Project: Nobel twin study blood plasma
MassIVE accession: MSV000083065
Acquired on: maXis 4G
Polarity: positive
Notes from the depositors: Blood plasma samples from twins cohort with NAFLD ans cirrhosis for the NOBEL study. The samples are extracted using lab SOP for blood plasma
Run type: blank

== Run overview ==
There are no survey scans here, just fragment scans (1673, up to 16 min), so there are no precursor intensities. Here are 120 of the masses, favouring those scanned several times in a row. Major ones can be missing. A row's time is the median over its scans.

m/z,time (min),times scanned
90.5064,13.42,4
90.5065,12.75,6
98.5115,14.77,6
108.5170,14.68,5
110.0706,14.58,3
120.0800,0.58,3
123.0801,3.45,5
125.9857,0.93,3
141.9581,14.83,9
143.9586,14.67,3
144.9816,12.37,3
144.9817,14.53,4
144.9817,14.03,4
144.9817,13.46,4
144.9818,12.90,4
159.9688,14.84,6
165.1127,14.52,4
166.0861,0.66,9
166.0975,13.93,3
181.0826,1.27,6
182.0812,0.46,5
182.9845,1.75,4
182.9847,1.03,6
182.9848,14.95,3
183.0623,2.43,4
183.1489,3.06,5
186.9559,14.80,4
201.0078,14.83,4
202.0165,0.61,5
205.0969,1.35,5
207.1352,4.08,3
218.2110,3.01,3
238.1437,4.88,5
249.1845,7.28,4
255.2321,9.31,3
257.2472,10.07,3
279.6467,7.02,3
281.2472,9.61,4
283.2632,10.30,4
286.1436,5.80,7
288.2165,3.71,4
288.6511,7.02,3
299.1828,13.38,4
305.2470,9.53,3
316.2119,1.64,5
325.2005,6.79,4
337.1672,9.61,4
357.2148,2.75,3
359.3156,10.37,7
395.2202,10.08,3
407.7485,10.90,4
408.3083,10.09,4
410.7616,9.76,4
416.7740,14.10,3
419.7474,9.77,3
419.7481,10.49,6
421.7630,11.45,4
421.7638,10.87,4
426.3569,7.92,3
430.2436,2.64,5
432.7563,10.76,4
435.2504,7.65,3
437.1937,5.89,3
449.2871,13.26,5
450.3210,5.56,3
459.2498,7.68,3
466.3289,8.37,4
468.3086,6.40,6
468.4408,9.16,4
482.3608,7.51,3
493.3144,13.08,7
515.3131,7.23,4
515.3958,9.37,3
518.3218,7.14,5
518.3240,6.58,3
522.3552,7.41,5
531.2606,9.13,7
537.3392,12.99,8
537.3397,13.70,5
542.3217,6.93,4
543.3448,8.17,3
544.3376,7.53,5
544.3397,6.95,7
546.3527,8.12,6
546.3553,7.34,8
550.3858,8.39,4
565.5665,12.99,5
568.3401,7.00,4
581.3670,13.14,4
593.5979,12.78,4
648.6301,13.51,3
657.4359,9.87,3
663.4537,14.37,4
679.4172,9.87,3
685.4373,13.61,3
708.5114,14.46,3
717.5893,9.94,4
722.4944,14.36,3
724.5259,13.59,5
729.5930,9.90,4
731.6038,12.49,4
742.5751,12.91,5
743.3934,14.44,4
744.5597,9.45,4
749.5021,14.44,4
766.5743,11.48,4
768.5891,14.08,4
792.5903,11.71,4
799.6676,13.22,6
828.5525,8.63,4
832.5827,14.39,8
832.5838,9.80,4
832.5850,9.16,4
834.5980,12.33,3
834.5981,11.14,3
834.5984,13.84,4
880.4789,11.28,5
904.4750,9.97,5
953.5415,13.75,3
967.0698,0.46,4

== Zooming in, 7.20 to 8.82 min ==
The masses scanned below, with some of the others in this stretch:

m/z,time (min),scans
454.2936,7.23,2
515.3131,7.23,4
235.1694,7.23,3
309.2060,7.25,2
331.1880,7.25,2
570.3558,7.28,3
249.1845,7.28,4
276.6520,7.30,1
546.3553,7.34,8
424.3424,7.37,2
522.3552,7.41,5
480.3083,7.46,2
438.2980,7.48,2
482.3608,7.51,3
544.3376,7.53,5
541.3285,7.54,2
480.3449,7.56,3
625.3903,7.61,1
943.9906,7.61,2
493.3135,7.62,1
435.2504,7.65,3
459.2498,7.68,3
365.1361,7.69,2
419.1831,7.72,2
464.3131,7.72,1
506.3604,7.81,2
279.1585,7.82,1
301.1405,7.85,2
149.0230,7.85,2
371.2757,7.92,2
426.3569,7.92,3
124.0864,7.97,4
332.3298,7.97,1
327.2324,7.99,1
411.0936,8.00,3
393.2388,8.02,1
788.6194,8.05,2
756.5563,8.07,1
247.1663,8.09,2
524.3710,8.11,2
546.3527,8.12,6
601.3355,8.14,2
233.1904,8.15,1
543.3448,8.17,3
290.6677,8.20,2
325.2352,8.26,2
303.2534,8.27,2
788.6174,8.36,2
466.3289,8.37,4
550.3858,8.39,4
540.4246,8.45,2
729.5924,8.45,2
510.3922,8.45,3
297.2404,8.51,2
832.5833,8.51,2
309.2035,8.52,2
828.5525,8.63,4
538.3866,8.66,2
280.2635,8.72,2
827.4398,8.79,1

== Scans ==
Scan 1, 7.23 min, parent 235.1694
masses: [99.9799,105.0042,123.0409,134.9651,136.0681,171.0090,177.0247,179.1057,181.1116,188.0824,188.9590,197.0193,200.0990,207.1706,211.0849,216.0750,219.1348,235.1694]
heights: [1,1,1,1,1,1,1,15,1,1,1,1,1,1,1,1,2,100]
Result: Ion formula C15H23O2+; adduct and structure open.
Assigned peaks:
- 179.1057 C11H15O2+ loss of C4H8
- 235.1694 C15H23O2+ precursor

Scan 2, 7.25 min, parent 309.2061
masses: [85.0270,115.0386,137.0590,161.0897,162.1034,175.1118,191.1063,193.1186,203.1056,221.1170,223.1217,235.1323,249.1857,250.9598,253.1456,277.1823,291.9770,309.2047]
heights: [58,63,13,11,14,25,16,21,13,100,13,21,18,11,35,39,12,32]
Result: Ion formula C18H29O4+; adduct and structure open.
Ranked candidates for C18H28O4 [M+H]+:
- 5-O-Methylembelin, CCCCCCCCCCCC1=C(O)C(=O)C=C(OC)C1=O, p=47%
- something else, p=53%
Assigned peaks:
- 115.0386 C5H7O3+ loss of C13H22O
- 137.0590 C8H9O2+ loss of C10H20O2
- 162.1034 C11H14O+•
- 175.1118 C12H15O+ loss of C6H14O3
- 191.1063 C12H15O2+ loss of C6H14O2
- 221.1170 C13H17O3+ loss of C5H12O
- 235.1323 C14H19O3+ loss of C4H10O
- 309.2047 C18H29O4+ precursor

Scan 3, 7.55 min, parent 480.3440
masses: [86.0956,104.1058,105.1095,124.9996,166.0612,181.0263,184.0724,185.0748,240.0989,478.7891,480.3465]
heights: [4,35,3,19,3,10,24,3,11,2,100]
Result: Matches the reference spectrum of LPC O-16:1: C24H50NO6P, ion [M+H]+.
Assigned peaks:
- 86.0956 C5H12N+
- 104.1058 C5H14NO+
- 124.9996 C2H6O4P+
- 181.0263 C5H10O5P+
- 184.0724 C5H15NO4P+
- 240.0989 C8H19NO5P+
- 480.3465 C24H51NO6P+ precursor

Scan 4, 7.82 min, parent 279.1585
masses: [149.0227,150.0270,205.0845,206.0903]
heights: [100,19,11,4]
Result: Tentatively Dibutyl phthalate, CCCCOC(=O)c1ccccc1C(=O)OCCCC or a related isomer (C16H22O4, [M+H]+). This scan alone may not settle the call.
Ranked candidates for C16H22O4 [M+H]+:
- Dibutyl phthalate, CCCCOC(=O)c1ccccc1C(=O)OCCCC, p=23%
- Octyl hydrogen phthalate, CCCCCCCCOC(=O)c1ccccc1C(=O)O, p=5%
- Diisobutyl phthalate, CC(C)COC(=O)c1ccccc1C(=O)OCC(C)C, p=4%
- something else, p=68%
Assigned peaks:
- 149.0227 C8H5O3+ loss of C8H18O
- 205.0845 C12H13O3+ loss of C4H10O

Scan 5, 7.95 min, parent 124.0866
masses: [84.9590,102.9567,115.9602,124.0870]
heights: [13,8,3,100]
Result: Best ion formula, uncertain: C6H10N3+.

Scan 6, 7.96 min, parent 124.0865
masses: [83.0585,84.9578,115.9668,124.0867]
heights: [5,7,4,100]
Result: Best ion formula, uncertain: C6H10N3+.

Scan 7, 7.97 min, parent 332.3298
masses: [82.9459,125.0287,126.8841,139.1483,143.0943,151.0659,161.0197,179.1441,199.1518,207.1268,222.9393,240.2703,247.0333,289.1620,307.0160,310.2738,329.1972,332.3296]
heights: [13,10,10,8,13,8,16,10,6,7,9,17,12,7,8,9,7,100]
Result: Ion formula C23H42N+; adduct and structure open. This scan alone may not settle the call.

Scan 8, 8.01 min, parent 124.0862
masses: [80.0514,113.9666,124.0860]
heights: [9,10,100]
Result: Best ion formula, uncertain: C6H10N3+. This scan alone may not settle the call.

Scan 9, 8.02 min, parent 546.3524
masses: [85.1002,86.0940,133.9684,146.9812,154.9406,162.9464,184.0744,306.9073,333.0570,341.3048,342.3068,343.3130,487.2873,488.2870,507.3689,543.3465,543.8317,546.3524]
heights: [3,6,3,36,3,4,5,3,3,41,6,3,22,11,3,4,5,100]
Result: A weak lead: LPC 18:0 or its isomer PC O-18:0, C26H54NO7P, [M+Na]+.
Assigned peaks:
- 85.1002 C6H13+
- 146.9812 C2H5NaO4P+
- 341.3048 C21H41O3+
- 546.3524 C26H54NNaO7P+ precursor

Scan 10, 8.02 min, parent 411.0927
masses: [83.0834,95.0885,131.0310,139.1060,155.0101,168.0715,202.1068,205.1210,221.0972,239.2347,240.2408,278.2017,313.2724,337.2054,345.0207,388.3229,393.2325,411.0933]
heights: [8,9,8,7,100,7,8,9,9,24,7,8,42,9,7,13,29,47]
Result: Best ion formula, uncertain: C20H15F3N2NaO3+. This ion alone may not settle the call.

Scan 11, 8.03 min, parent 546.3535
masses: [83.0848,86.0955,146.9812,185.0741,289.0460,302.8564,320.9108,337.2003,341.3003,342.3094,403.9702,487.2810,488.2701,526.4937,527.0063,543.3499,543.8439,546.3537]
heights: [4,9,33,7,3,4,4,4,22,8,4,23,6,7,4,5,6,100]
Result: Likely the lipid LPC 18:0 or its isomer PC O-18:0 (C26H54NO7P, [M+Na]+).

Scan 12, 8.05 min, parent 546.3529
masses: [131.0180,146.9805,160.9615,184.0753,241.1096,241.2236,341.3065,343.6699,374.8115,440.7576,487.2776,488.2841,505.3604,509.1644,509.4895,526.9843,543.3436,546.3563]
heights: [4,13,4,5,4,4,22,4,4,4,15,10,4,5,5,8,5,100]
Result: Candidate ion formulas, none certain: C26H54NNaO7P+ 0.21. Precursor loses C3H9N to 487.2776.

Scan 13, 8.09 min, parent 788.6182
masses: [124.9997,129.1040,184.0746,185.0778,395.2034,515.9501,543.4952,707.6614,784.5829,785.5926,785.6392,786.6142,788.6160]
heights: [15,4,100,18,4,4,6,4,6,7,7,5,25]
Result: C44H87NO8P+; most likely C44H86NO8P as [M+H]+. No structure assigned.
Assigned peaks:
- 124.9997 C2H6O4P+
- 184.0746 C12H10NO+
- 543.4952 C33H67O5+

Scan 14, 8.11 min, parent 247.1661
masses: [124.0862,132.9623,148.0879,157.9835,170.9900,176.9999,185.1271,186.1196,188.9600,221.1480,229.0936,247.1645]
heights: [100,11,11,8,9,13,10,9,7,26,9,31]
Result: Best ion formula, uncertain: C12H19N6+. This scan alone may not settle the call.
Assigned peaks:
- 124.0862 C6H10N3+ loss of C6H9N3
- 247.1645 C12H19N6+ precursor

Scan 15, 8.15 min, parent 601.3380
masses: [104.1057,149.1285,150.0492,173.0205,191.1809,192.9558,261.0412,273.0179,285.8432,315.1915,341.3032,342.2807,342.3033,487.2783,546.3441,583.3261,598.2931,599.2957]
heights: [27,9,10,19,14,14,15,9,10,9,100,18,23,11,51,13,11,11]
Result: Precursor loses H2O to 583.3261.

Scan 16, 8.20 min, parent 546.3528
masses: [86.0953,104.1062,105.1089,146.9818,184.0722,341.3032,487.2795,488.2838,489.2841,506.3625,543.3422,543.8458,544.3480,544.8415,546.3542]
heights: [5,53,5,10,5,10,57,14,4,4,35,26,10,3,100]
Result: A weak lead: LPC 18:0, C26H54NO7P, [M+Na]+.
Assigned peaks:
- 86.0953 C5H12N+
- 104.1062 C5H14NO+
- 146.9818 C2H5NaO4P+
- 341.3032 C21H41O3+
- 487.2795 C23H45NaO7P+ loss of C3H9N
- 546.3542 C26H54NNaO7P+ precursor

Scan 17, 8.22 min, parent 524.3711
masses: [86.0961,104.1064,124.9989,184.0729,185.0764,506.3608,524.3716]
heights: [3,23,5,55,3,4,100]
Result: Comes out with scan 11, and together they fit one molecule, C26H54NO7P, as [M+Na]+ there and [M+H]+ here. lysophosphatidylcholine; LPC 18:0; C26H54NO7P; [M+H]+. The spectrum gives chain length, not branching or attachment site.
Assigned peaks:
- 86.0961 C5H12N+
- 104.1064 C5H14NO+
- 124.9989 C2H6O4P+
- 184.0729 C5H15NO4P+
- 506.3608 C26H53NO6P+ loss of H2O
- 524.3716 C26H55NO7P+ precursor

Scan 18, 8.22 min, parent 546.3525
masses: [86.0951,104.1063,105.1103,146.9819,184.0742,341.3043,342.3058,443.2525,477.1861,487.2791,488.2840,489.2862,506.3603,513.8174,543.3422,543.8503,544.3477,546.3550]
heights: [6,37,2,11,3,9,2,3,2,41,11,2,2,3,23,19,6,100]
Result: Precursor loses C3H9N to 487.2791. Small ions: 104.1063 C5H14NO+. Possible markers: 104.1063 (choline).

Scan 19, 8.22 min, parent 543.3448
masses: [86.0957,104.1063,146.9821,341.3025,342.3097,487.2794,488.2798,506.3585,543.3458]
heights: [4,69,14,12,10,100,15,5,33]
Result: Precursor loses C4H8 to 487.2794. Small ions: 104.1063 C5H14NO+. Possible markers: 104.1063 (choline).

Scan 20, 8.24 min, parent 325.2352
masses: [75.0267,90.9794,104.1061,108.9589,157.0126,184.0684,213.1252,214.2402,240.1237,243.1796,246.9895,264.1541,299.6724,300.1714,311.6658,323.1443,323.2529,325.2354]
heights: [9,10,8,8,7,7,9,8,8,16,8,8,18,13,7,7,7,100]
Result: Best ion formula, uncertain: C19H33O4+. This scan alone may not settle the call.

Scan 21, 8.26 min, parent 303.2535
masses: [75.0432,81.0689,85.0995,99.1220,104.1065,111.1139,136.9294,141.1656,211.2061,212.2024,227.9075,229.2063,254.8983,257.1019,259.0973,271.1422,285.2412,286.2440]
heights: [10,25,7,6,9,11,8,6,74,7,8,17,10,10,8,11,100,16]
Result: A weak lead: MG 14:0, C17H34O4, [M+H]+.

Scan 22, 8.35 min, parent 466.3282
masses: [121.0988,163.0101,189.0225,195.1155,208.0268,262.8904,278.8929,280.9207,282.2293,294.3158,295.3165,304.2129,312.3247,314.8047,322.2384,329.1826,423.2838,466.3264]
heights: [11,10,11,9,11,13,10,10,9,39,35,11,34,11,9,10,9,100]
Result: Best ion formula, uncertain: C23H49NO6P+.

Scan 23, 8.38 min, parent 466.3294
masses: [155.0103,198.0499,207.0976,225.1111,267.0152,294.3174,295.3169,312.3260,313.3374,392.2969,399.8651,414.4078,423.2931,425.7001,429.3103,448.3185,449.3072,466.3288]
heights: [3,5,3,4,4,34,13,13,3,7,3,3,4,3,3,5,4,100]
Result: Ion formula C23H49NO6P+; adduct and structure open.

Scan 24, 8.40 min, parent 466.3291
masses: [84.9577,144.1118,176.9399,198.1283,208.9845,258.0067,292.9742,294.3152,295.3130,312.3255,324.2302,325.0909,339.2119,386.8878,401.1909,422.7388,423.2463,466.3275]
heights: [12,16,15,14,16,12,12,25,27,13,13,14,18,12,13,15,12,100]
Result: Ion formula C23H49NO6P+; adduct and structure open. This scan alone may not settle the call. Much of the strong signal is not assigned to this ion.

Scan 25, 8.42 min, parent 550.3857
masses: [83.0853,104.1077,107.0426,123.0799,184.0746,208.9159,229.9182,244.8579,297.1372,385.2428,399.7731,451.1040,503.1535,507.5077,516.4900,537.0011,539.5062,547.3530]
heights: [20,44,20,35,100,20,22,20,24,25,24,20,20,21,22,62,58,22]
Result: C28H57NO7P+; most likely C28H56NO7P as [M+H]+. No structure assigned. Much of the strong signal is not assigned to this ion.

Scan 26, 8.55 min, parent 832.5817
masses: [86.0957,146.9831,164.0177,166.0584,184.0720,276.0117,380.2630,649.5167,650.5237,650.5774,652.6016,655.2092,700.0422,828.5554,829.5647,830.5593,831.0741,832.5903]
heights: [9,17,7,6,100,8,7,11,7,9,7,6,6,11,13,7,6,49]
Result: Ion formula C46H84NNaO8P+; adduct and structure open. This ion alone may not settle the call.
Assigned peaks:
- 86.0957 C5H12N+
- 146.9831 C4H4O4P+

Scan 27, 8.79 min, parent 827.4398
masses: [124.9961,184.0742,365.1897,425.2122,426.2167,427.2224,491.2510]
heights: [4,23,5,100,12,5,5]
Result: Best ion formula, uncertain: C40H68NaO16+. This scan alone may not settle the call.
Assigned peaks:
- 365.1897 C27H25O+
- 425.2122 C20H34NaO8+

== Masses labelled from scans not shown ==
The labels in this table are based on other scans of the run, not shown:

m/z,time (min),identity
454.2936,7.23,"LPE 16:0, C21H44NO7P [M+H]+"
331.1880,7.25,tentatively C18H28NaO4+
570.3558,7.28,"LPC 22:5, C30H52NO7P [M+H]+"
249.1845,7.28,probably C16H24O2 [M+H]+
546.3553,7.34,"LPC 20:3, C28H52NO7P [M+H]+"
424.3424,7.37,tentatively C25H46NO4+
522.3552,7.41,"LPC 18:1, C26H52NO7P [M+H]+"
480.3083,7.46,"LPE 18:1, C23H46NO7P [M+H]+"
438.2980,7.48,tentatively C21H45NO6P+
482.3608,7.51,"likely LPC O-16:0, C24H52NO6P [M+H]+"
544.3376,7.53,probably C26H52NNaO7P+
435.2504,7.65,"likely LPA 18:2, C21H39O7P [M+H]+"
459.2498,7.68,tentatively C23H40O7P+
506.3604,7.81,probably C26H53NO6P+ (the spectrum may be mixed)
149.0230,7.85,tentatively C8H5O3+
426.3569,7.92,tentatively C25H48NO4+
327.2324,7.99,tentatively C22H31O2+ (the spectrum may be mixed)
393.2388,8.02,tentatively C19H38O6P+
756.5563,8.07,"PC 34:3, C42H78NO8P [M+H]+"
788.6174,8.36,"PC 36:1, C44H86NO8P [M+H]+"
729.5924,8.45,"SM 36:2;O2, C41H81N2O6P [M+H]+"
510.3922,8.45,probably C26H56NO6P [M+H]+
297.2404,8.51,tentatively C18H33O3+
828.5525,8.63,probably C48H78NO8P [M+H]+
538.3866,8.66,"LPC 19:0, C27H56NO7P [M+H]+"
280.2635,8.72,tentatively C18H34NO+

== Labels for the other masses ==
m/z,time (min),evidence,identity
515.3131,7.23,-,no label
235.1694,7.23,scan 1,C15H23O2+
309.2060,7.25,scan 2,C18H29O4+
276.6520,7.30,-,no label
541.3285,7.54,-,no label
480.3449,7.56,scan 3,"putatively LPC O-16:1, C24H50NO6P [M+H]+"
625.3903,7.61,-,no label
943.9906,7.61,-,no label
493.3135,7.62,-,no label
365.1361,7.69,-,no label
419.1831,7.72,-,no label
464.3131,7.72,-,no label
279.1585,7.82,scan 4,"tentatively Dibutyl phthalate or an isomer, C16H22O4 [M+H]+, usually a lab contaminant"
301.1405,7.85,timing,"probably [M+Na]+ of the molecule that gives 279.1585 (tentatively Dibutyl phthalate or an isomer), usually a lab contaminant"
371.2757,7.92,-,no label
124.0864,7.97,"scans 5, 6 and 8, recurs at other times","tentatively C6H10N3+ (perhaps background, or a peak's tail)"
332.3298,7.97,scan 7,probably C23H42N+
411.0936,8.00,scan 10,tentatively C20H15F3N2NaO3+
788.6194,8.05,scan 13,probably C44H86NO8P [M+H]+
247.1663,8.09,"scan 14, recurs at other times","tentatively C12H19N6+ (perhaps background, or a peak's tail)"
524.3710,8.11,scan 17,"LPC 18:0, C26H54NO7P [M+H]+"
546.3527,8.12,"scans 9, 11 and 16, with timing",probably [M+Na]+ of the molecule that gives 524.3710 (LPC 18:0)
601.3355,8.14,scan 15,no label
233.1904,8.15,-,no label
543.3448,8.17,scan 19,no label
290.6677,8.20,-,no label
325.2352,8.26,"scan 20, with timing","tentatively C19H33O4+, though it may just be [M+Na]+ of the molecule that gives 303.2534 (tentatively MG 14:0)"
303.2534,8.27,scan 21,"tentatively MG 14:0, C17H34O4 [M+H]+"
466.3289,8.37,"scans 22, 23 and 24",tentatively C23H49NO6P+
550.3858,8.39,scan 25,probably C28H56NO7P [M+H]+ (the spectrum may be mixed)
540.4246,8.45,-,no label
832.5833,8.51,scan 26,probably C46H84NNaO8P+
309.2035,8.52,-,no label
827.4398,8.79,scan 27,tentatively C40H68NaO16+

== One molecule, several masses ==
- At 7.82 min, 2 masses probably come from one molecule, tentatively Dibutyl phthalate or an isomer (C16H22O4), usually a lab contaminant: 279.1585 [M+H]+ and 301.1405 [M+Na]+.
- At 8.11 min, 2 masses probably come from one molecule, LPC 18:0 (C26H54NO7P): 524.3710 [M+H]+ and 546.3527 [M+Na]+.